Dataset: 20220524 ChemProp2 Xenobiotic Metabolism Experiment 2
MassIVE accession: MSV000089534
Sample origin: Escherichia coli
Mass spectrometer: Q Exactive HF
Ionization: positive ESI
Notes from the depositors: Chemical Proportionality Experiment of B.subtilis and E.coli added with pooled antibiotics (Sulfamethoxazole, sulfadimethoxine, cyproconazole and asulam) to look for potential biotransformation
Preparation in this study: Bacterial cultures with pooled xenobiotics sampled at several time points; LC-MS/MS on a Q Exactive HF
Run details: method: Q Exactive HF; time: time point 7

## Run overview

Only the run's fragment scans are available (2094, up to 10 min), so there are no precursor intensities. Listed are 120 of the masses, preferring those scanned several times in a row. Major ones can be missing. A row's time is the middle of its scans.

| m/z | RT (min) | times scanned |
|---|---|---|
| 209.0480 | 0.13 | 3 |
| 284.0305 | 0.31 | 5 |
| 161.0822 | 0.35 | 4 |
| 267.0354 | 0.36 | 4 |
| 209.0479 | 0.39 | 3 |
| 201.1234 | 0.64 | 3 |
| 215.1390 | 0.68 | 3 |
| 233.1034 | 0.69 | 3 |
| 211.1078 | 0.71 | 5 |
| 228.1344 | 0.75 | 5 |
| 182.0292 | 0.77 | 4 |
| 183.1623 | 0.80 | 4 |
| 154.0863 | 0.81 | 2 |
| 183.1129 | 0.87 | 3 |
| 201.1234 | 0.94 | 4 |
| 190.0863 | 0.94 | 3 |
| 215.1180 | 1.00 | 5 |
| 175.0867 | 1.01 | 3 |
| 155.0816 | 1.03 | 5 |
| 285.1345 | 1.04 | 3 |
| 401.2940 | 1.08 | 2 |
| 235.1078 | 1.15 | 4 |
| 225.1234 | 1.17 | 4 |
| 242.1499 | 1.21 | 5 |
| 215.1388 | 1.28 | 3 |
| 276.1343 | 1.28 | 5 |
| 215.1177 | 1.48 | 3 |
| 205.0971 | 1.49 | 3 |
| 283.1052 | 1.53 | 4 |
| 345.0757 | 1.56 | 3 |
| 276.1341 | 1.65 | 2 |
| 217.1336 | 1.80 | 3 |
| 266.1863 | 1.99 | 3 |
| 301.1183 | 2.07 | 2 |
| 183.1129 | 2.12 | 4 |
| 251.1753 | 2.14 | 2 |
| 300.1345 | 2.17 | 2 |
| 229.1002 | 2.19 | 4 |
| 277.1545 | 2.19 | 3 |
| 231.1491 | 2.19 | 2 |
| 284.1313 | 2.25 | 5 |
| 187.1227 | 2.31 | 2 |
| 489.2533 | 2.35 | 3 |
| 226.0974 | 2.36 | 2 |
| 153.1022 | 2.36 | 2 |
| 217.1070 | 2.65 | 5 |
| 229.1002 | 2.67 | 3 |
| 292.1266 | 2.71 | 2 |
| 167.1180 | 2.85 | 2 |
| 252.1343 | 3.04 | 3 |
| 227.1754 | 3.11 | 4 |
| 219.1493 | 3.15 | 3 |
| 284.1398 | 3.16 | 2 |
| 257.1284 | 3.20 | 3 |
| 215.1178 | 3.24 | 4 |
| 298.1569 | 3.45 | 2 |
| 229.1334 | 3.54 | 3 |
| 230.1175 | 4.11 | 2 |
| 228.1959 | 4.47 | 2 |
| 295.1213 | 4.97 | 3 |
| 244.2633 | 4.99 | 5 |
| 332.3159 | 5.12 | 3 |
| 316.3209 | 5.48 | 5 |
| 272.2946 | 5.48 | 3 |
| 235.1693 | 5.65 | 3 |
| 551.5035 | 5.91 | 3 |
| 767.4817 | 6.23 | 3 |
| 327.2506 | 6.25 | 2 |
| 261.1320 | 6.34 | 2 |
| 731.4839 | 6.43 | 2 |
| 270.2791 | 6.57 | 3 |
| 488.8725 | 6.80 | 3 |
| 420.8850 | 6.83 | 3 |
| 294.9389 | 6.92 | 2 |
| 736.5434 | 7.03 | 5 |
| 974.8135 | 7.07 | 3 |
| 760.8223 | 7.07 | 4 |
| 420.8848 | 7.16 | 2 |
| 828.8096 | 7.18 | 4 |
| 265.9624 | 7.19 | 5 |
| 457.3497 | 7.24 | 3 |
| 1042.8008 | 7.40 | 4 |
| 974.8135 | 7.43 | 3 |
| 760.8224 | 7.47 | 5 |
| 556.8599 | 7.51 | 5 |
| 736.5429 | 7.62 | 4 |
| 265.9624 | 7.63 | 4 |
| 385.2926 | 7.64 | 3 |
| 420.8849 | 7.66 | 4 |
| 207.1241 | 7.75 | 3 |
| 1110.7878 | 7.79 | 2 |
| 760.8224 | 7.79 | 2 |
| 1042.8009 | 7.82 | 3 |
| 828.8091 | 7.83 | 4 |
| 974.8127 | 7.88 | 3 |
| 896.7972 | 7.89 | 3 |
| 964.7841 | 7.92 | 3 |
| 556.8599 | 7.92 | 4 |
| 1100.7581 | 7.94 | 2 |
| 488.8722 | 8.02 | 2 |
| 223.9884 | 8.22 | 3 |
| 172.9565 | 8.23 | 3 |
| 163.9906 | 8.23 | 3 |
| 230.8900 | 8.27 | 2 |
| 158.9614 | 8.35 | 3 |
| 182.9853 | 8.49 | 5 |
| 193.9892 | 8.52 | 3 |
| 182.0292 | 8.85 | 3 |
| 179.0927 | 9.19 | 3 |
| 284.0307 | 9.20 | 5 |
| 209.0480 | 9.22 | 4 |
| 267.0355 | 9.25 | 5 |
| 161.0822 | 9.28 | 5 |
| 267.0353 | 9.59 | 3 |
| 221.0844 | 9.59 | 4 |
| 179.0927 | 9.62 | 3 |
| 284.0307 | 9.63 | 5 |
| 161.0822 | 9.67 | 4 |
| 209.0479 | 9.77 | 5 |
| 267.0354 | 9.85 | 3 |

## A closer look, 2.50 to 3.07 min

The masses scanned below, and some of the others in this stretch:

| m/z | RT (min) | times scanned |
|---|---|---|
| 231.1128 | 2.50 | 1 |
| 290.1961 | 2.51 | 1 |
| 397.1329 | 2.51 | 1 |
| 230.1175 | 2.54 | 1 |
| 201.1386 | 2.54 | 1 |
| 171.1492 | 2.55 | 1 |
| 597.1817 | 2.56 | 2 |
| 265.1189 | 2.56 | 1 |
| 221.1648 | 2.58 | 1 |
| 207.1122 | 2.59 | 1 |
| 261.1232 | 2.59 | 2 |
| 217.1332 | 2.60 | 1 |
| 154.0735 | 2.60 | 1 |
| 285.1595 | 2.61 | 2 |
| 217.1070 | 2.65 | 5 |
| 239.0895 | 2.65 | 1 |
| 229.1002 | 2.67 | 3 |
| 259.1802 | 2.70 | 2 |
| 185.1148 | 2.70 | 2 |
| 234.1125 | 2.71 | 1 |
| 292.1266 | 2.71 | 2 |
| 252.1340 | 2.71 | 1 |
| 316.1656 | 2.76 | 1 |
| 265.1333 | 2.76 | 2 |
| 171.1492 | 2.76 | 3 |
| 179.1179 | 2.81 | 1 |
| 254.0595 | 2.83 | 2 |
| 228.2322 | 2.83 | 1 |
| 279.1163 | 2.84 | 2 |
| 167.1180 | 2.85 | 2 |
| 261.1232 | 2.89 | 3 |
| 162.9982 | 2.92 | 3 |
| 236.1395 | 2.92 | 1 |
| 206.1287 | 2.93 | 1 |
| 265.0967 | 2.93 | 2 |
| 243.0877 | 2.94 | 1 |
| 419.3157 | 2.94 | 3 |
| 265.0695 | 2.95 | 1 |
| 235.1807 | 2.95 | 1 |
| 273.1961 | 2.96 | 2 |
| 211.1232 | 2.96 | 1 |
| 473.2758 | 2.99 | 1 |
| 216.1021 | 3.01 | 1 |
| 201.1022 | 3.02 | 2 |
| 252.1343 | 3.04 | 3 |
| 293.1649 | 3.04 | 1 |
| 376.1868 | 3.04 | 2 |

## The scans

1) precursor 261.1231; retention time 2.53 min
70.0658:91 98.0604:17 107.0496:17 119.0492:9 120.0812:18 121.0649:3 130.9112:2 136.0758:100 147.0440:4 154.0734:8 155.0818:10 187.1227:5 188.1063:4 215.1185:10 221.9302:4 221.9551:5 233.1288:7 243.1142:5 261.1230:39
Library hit: cyclo(tyrosyl-prolyl); C14H16N2O3; [M+H]+; O=C1C(Cc2ccc(O)cc2)N=C(O)C2CCCN12. A positional isomer or stereoisomer could give the same spectrum. Belongs to Organic acids and derivatives / Carboxylic acids and derivatives.
Peak assignments: 70.0658 C4H8N+ pyrrolinium (proline/pyrrolidine immonium); 98.0604 C5H8NO+; 107.0496 C7H7O+ hydroxybenzyl; 119.0492 C8H7O+; 136.0758 C8H10NO+ tyrosine immonium; 147.0440 C9H7O2+; 155.0818 C7H11N2O2+ (piece *C1N=C(O)C2CCCN2C1=O); 188.1063 C12H14NO+; 233.1288 C13H17N2O2+; 261.1230 C14H17N2O3+ precursor

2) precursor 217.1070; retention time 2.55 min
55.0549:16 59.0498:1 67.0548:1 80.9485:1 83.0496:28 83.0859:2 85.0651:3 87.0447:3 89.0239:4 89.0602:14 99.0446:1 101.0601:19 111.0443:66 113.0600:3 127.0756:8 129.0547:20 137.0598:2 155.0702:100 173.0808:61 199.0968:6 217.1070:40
Composition C10H17O5+; not identified further. (p = 0.90).
Peak assignments: 55.0549 C4H7+; 83.0496 C5H7O+; 89.0602 C4H9O2+; 101.0601 C5H9O2+; 111.0443 C6H7O2+; 127.0756 C7H11O2+; 129.0547 C6H9O3+; 155.0702 C8H11O3+; 173.0808 C8H13O4+; 199.0968 C10H15O4+; 217.1070 C10H17O5+ precursor

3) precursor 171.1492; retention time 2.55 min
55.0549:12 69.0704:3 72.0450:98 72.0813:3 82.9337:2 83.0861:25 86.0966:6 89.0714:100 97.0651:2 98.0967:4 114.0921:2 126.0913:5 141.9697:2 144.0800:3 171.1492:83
Likely formula C9H18N2O ([M+H]+, ion C9H19N2O+). (p = 0.94).
Peak assignments: 55.0549 C4H7+; 72.0450 C3H6NO+; 83.0861 C6H11+; 86.0966 C5H12N+; 89.0714 C3H9N2O+; 126.0913 C7H12NO+; 171.1492 C9H19N2O+ precursor
Chance of each structure for C9H18N2O [M+H]+: 3-Cyclohexyl-1,1-dimethylurea, CN(C)C(=O)NC1CCCCC1, p=38%; none of these, p=62%

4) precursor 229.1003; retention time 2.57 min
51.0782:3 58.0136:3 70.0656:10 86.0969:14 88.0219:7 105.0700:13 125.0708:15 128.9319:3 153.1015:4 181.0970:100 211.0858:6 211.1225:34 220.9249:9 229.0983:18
Likely formula C10H16N2O2S ([M+H]+, ion C10H17N2O2S+). (p = 0.96). Class: Carboxylic acids and derivatives.
Peak assignments: 70.0656 C4H8N+; 86.0969 C5H12N+; 88.0219 C3H6NS+; 105.0700 C8H9+; 125.0708 C6H9N2O+; 181.0970 C9H13N2O2+; 229.0983 C10H17N2O2S+ precursor
Chance of each structure for C10H16N2O2S [M+H]+: cyclo(methionylpropyl), CSCCC1NC(=O)C2CCCN2C1=O, p=45%; none of these, p=55%

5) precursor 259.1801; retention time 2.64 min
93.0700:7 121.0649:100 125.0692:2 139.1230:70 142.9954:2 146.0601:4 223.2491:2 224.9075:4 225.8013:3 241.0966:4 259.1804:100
Composition C16H23N2O+; not identified further. (p = 0.98).
Peak assignments: 93.0700 C7H9+; 121.0649 C8H9O+; 139.1230 C8H15N2+; 146.0601 C9H8NO+; 259.1804 C16H23N2O+ precursor

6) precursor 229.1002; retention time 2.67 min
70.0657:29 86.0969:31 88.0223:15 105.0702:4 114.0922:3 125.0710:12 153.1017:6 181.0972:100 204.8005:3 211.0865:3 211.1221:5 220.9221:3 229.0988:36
Likely formula C10H16N2O2S ([M+H]+, ion C10H17N2O2S+). (p = 0.97). Class: Carboxylic acids and derivatives.
Peak assignments: 70.0657 C4H8N+; 86.0969 C5H12N+; 88.0223 C3H6NS+; 105.0702 C8H9+; 125.0710 C6H9N2O+; 153.1017 C8H13N2O+; 181.0972 C9H13N2O2+; 229.0988 C10H17N2O2S+ precursor
Chance of each structure for C10H16N2O2S [M+H]+: cyclo(methionylpropyl), CSCCC1NC(=O)C2CCCN2C1=O, p=45%; none of these, p=55%

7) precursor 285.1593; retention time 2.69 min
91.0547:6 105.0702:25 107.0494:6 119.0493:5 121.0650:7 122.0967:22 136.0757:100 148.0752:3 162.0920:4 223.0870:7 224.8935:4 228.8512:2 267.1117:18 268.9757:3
Likely formula C17H20N2O2 ([M+H]+, ion C17H21N2O2+). (p = 0.99). Class: Carboxylic acids and derivatives.
Peak assignments: 91.0547 C7H7+; 105.0702 C8H9+; 107.0494 C7H7O+; 119.0493 C8H7O+; 121.0650 C8H9O+; 122.0967 C8H12N+; 136.0757 C8H10NO+; 162.0920 C10H12NO+; 223.0870 C14H11N2O+
Chance of each structure for C17H20N2O2 [M+H]+: 2-amino-3-(4-hydroxyphenyl)-N-(2-phenylethyl)propanamide, NC(Cc1ccc(O)cc1)C(=O)NCCc1ccccc1 (in silico), p=22%; none of these, p=78%

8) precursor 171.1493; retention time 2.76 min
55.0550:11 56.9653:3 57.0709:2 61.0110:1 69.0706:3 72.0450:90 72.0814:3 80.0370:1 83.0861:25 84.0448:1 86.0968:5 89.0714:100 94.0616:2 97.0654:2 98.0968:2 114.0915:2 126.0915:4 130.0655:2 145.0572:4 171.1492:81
Likely formula C9H18N2O ([M+H]+, ion C9H19N2O+). (p = 0.94).
Peak assignments: 55.0550 C4H7+; 72.0450 C3H6NO+; 83.0861 C6H11+; 86.0968 C5H12N+; 89.0714 C3H9N2O+; 126.0915 C7H12NO+; 171.1492 C9H19N2O+ precursor
Chance of each structure for C9H18N2O [M+H]+: 3-Cyclohexyl-1,1-dimethylurea, CN(C)C(=O)NC1CCCCC1, p=38%; none of these, p=62%

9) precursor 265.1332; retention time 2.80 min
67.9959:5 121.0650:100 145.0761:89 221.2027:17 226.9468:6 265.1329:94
Likely formula C17H16N2O ([M+H]+, ion C17H17N2O+). (p = 0.90).
Peak assignments: 121.0650 C8H9O+; 145.0761 C9H9N2+; 265.1329 C17H17N2O+ precursor
Chance of each structure for C17H16N2O [M+H]+: 4-methyl-2-[(quinolin-8-ylamino)methyl]phenol, Cc1ccc(O)c(CNc2cccc3cccnc23)c1, p=27%; 4-[2-(quinolin-8-ylamino)ethyl]phenol, Oc1ccc(CCNc2cccc3cccnc23)cc1, p=3%; none of these, p=70%

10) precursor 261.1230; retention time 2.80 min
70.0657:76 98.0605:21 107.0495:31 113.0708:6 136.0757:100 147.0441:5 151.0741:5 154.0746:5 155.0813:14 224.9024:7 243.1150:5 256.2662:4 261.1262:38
Level 2: cyclo(tyrosyl-prolyl) | C14H16N2O3 | [M+H]+ | C1CC2C(O)=NC(Cc3ccc(O)cc3)C(=O)N2C1. Belongs to Organic acids and derivatives / Carboxylic acids and derivatives.
Peak assignments: 70.0657 C4H8N+ pyrrolinium (proline/pyrrolidine immonium); 98.0605 C5H8NO+; 107.0495 C7H7O+ hydroxybenzyl; 113.0708 C5H9N2O+; 136.0757 C8H10NO+ tyrosine immonium; 147.0441 C9H7O2+; 155.0813 C7H11N2O2+ (piece *C1N=C(O)C2CCCN2C1=O); 261.1262 C14H17N2O3+ precursor

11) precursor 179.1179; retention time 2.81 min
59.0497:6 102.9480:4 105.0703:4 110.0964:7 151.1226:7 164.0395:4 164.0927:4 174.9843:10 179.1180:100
Tentative composition C10H15N2O+. (p = 0.74).
Peak assignments: 59.0497 C3H7O+; 105.0703 C8H9+; 110.0964 C7H12N+; 151.1226 C9H15N2+; 179.1180 C10H15N2O+ precursor

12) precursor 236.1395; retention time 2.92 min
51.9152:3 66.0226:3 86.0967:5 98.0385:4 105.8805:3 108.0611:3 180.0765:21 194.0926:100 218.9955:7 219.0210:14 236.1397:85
Tentative composition C12H18N3O2+. (p = 0.59).
Peak assignments: 86.0967 C5H12N+; 180.0765 C8H10N3O2+; 194.0926 C9H12N3O2+; 236.1397 C12H18N3O2+ precursor

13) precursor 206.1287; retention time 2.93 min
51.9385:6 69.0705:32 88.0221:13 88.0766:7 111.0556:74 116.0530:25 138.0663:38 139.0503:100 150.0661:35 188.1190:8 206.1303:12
Likely formula C11H15N3O ([M+H]+, ion C11H16N3O+). (p = 0.83).
Peak assignments: 69.0705 C5H9+; 88.0766 C4H10NO+; 111.0556 C5H7N2O+; 138.0663 C6H8N3O+; 150.0661 C7H8N3O+; 188.1190 C11H14N3+; 206.1303 C11H16N3O+ precursor
Chance of each structure for C11H15N3O [M+H]+: 5-methyl-N-[(E)-pent-3-enyl]pyrazine-2-carboxamide, CC=CCCNC(=O)c1cnc(C)cn1, p=24%; N-(1-cyclopropylethyl)-5-methylpyrazine-2-carboxamide, Cc1cnc(C(=O)NC(C)C2CC2)cn1, p=4%; none of these, p=72%

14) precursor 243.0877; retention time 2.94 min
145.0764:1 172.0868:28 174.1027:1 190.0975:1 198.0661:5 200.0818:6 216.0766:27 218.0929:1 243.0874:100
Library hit: lumichrome; C12H10N4O2; [M+H]+; Cc1cc2nc3[nH]c(=O)[nH]c(=O)c3nc2cc1C. (Organoheterocyclic compounds > Pteridines and derivatives).
Peak assignments: 172.0868 C10H10N3+; 198.0661 C11H8N3O+; 200.0818 C11H10N3O+; 216.0766 C11H10N3O2+; 243.0874 C12H11N4O2+ precursor

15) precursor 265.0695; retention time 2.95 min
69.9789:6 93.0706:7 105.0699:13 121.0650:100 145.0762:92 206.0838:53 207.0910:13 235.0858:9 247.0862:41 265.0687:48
Elutes with scan 14, and the two masses fit one molecule, C12H10N4O2, as [M+H]+ there and [M+Na]+ here. Likely lumichrome, Cc1cc2nc3[nH]c(=O)[nH]c(=O)c3nc2cc1C (C12H10N4O2, [M+Na]+). (p = 0.88). Class: Pteridines and derivatives. Another ion of the same compound would help confirm this.
Peak assignments: 105.0699 C8H9+; 121.0650 C8H9O+; 145.0762 C9H9N2+; 265.0687 C12H10N4NaO2+ precursor

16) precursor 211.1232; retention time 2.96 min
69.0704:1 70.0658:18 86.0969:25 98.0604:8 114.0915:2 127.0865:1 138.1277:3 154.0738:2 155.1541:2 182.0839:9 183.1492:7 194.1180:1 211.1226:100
Likely formula C14H14N2 ([M+H]+, ion C14H15N2+).

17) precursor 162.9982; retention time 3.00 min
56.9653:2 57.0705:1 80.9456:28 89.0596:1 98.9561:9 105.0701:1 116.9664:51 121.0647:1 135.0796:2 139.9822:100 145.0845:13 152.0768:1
Reads as inorganic or metal-containing ion. (p = 0.80)

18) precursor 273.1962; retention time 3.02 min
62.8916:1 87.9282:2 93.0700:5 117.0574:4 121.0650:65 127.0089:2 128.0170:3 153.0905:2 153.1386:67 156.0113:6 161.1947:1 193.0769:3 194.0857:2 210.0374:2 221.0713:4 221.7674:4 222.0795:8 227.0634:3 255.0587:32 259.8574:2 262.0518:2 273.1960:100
Tentative composition C17H25N2O+. (p = 0.81).
Peak assignments: 93.0700 C7H9+; 121.0650 C8H9O+; 153.1386 C9H17N2+; 273.1960 C17H25N2O+ precursor

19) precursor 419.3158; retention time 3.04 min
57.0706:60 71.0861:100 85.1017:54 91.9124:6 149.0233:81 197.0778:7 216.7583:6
Likely formula C26H42O4 ([M+H]+, ion C26H43O4+). (p = 0.97). Class: Benzene and substituted derivatives.
Peak assignments: 57.0706 C4H9+; 71.0861 C5H11+; 85.1017 C6H13+; 149.0233 C8H5O3+

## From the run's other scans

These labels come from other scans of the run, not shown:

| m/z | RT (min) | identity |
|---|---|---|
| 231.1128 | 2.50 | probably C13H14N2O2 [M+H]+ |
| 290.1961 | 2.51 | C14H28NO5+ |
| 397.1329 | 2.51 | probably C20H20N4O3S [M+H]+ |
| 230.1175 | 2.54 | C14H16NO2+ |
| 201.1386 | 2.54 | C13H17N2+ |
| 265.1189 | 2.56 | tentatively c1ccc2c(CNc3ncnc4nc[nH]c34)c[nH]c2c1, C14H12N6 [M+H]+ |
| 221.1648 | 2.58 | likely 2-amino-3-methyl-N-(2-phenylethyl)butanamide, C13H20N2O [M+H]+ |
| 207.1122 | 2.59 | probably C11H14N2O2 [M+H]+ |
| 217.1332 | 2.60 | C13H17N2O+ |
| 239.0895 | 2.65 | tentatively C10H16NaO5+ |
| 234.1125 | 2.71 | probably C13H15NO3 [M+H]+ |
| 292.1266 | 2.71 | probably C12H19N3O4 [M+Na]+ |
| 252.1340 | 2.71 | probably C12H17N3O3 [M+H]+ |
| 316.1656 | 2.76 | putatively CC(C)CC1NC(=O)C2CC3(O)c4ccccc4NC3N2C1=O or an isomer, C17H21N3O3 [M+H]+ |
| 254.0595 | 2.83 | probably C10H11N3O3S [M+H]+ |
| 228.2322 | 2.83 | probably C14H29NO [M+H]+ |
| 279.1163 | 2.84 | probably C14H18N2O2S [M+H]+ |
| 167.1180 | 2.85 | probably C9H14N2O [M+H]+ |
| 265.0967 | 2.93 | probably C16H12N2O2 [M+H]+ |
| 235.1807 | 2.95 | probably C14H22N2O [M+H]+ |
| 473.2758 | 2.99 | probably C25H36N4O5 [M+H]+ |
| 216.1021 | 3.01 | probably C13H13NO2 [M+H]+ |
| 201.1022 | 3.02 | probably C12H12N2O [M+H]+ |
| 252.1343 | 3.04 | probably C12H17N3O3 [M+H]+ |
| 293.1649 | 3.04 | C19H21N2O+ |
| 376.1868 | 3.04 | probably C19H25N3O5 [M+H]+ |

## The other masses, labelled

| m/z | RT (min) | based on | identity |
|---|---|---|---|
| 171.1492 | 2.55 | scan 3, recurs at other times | probably C9H18N2O [M+H]+ (perhaps background, or a peak's tail) |
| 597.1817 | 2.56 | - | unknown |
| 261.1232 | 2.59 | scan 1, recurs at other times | putatively cyclo(tyrosyl-prolyl), C14H16N2O3 [M+H]+ (perhaps background, or a peak's tail) |
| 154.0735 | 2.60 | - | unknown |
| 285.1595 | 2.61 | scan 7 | probably C17H20N2O2 [M+H]+ |
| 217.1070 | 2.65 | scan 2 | C10H17O5+ |
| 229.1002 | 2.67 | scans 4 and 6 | probably C10H16N2O2S [M+H]+ |
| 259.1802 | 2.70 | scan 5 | C16H23N2O+ |
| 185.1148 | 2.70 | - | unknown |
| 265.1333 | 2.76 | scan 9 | probably C17H16N2O [M+H]+ |
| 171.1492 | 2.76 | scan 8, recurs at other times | probably C9H18N2O [M+H]+ (perhaps background, or a peak's tail) |
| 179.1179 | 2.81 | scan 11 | tentatively C10H15N2O+ |
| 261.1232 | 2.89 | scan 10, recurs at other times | putatively cyclo(tyrosyl-prolyl), C14H16N2O3 [M+H]+ (perhaps background, or a peak's tail) |
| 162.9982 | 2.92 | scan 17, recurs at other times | probably an inorganic or metal-containing ion (perhaps background, or a peak's tail) |
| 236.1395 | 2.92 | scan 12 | tentatively C12H18N3O2+ |
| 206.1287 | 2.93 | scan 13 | probably C11H15N3O [M+H]+ |
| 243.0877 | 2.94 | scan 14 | putatively lumichrome, C12H10N4O2 [M+H]+ |
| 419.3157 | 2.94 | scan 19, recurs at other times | probably C26H42O4 [M+H]+ (perhaps background, or a peak's tail) |
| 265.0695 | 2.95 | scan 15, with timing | probably [M+Na]+ of the molecule that gives 243.0877 (putatively lumichrome) |
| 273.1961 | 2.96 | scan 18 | tentatively C17H25N2O+ |
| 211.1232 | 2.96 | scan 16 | probably C14H14N2 [M+H]+ |

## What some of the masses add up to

- At 2.94 min, 2 masses probably come from one molecule, putatively lumichrome (C12H10N4O2): 243.0877 [M+H]+ and 265.0695 [M+Na]+.